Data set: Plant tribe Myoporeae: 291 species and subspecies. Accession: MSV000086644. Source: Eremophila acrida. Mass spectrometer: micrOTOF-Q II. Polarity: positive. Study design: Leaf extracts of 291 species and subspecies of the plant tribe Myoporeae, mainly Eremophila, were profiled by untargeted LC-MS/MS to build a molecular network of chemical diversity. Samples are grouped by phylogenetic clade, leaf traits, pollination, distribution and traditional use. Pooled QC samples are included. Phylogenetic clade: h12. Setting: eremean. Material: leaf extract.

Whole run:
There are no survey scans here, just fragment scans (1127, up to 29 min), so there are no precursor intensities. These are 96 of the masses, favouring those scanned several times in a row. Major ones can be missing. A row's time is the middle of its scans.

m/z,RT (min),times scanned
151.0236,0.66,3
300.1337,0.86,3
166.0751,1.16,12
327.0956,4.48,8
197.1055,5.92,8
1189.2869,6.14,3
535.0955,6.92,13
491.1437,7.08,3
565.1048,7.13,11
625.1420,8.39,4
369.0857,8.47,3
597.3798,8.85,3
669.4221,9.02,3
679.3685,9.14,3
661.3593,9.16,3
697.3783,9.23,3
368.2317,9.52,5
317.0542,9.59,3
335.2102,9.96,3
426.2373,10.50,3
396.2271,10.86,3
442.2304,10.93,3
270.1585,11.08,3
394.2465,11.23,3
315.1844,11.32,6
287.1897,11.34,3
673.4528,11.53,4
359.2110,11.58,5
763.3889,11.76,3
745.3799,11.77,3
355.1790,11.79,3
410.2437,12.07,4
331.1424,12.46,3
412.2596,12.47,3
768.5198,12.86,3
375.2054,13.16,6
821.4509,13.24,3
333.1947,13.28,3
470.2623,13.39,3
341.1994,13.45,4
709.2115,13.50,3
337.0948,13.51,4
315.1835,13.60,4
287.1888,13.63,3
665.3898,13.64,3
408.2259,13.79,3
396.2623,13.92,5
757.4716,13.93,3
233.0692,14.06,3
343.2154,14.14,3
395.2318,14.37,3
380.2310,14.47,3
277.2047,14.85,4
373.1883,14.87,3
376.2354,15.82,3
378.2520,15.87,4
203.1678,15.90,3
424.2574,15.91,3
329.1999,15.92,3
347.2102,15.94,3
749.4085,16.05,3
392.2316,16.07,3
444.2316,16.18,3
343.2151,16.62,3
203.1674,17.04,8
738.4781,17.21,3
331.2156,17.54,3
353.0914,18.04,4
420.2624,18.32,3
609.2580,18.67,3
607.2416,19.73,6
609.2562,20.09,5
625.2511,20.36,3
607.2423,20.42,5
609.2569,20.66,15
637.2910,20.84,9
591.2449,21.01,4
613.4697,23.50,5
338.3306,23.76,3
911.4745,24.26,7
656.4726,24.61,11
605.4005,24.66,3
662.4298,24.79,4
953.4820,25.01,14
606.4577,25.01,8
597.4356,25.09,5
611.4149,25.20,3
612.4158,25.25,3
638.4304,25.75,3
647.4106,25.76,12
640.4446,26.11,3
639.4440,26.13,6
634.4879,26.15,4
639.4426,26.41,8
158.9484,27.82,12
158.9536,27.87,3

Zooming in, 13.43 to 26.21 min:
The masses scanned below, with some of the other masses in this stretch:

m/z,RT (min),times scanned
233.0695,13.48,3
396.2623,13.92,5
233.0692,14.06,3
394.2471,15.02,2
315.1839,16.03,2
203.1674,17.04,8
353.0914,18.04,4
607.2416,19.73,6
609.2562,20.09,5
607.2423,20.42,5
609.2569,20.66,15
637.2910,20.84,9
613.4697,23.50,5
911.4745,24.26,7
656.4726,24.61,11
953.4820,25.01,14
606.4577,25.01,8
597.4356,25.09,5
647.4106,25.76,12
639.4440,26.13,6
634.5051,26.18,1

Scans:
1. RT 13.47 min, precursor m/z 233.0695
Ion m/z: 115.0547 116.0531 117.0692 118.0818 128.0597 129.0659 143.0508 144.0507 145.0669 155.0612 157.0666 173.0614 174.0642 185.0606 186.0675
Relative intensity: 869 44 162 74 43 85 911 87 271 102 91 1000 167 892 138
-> Reads as calcium adduct ion (CaC8H17O5+).

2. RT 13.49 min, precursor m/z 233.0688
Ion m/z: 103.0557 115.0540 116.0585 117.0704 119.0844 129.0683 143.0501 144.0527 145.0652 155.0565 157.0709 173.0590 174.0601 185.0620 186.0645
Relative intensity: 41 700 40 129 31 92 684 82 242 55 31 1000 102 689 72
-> Reads as calcium adduct ion (CaC8H17O5+).

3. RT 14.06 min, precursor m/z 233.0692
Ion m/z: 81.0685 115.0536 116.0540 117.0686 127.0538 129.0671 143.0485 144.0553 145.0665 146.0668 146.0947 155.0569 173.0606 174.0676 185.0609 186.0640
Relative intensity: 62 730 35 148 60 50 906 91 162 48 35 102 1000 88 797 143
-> Reads as calcium adduct ion (CaC8H17O5+).

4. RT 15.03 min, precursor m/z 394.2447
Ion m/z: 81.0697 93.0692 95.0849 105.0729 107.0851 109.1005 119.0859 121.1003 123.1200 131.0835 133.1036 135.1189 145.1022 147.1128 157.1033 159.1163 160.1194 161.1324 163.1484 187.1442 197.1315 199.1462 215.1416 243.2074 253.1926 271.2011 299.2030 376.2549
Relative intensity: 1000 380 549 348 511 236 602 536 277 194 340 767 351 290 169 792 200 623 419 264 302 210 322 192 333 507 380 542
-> Ion formula probably C18H36NO8+. This spectrum alone may not be enough to confirm it.
Peaks:
- 81.0697 C6H9+
- 93.0692 C7H9+
- 95.0849 C7H11+
- 107.0851 C8H11+
- 109.1005 C8H13+
- 119.0859 C9H11+
- 121.1003 C9H13+
- 131.0835 C10H11+
- 145.1022 C11H13+
- 159.1163 C12H15+
- 161.1324 C12H17+
- 163.1484 C12H19+
- 197.1315 C15H17+
- 199.1462 C15H19+
- 215.1416 C15H19O+

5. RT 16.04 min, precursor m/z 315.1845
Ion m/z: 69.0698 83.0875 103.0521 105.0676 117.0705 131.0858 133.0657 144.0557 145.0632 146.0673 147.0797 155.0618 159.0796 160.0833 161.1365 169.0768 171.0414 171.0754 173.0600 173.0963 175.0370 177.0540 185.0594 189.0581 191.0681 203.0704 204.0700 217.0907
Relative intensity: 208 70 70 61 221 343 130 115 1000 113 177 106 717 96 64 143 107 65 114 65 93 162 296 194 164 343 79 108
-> Reads as calcium adduct ion (CaC15H31O4+).

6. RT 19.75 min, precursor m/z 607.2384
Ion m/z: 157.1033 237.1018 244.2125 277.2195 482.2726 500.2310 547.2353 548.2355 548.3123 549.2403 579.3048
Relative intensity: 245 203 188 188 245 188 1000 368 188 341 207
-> Ion formula probably C28H40NaO13+. This scan alone may not settle the call.

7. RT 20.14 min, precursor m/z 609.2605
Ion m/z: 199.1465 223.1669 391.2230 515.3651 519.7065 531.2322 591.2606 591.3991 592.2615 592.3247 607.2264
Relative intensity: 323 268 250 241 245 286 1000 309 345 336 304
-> Ion formula probably C32H42NaO10+. This scan alone may not settle the call.
Peaks:
- 591.2606 C32H40NaO9+ (H2O lost)

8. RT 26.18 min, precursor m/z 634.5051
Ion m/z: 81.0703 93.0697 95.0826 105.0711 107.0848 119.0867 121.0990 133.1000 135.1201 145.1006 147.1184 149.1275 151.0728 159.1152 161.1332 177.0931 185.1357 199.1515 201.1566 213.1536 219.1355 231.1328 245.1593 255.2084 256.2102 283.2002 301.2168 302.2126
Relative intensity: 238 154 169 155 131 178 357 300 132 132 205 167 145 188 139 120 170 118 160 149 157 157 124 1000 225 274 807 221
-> Ion formula probably C38H68NO6+.
Peaks:
- 81.0703 C6H9+
- 93.0697 C7H9+
- 105.0711 C8H9+
- 107.0848 C8H11+
- 119.0867 C9H11+
- 133.1000 C10H13+
- 145.1006 C11H13+
- 147.1184 C11H15+
- 159.1152 C12H15+
- 161.1332 C12H17+
- 219.1355 C14H19O2+
- 255.2084 C19H27+
- 301.2168 C20H29O2+
- 302.2126 C19H28NO2+

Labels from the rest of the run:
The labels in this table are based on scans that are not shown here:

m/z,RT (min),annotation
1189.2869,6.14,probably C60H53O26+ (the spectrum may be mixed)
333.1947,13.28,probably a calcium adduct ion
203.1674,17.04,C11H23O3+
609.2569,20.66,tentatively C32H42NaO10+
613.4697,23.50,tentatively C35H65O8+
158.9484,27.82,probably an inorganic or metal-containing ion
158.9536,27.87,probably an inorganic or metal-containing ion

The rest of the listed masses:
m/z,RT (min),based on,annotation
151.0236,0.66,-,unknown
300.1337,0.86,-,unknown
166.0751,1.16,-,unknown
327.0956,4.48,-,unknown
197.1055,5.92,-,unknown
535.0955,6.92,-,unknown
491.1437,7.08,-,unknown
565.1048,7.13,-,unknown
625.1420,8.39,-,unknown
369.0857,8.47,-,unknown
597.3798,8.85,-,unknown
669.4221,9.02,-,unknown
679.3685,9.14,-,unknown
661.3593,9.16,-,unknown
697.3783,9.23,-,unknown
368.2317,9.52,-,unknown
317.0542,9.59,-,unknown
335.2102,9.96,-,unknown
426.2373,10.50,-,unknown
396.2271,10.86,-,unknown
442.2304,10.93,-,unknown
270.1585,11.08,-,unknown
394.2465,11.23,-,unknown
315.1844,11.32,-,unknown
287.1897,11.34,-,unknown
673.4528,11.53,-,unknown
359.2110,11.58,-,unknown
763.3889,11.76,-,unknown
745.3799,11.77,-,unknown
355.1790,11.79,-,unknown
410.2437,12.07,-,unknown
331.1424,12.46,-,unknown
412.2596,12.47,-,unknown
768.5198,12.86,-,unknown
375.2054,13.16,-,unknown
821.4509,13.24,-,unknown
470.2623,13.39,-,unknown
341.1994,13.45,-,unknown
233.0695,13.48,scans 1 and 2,probably a calcium adduct ion
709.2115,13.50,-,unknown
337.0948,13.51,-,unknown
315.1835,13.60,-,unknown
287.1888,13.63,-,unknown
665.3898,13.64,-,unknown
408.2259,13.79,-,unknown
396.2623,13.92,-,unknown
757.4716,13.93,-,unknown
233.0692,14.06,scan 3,probably a calcium adduct ion
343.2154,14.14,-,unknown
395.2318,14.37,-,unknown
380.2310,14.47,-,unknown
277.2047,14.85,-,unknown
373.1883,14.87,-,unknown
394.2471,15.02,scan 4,tentatively C18H36NO8+
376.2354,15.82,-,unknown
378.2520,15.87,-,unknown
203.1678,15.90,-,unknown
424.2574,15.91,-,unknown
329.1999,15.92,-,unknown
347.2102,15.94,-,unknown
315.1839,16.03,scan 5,probably a calcium adduct ion
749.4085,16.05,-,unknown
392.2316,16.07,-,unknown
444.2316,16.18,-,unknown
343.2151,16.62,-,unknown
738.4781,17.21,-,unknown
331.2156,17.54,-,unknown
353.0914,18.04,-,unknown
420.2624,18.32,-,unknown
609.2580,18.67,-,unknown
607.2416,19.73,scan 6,tentatively C28H40NaO13+
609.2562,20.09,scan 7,tentatively C32H42NaO10+
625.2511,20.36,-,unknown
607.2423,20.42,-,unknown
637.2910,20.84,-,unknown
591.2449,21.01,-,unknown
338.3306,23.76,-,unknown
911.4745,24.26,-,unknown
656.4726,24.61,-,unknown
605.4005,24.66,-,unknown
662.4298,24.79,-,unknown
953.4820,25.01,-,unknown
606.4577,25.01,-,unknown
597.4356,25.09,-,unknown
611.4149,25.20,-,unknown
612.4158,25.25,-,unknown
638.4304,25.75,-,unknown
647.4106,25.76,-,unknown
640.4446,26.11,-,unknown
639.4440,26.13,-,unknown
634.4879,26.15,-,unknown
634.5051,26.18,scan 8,tentatively C38H68NO6+
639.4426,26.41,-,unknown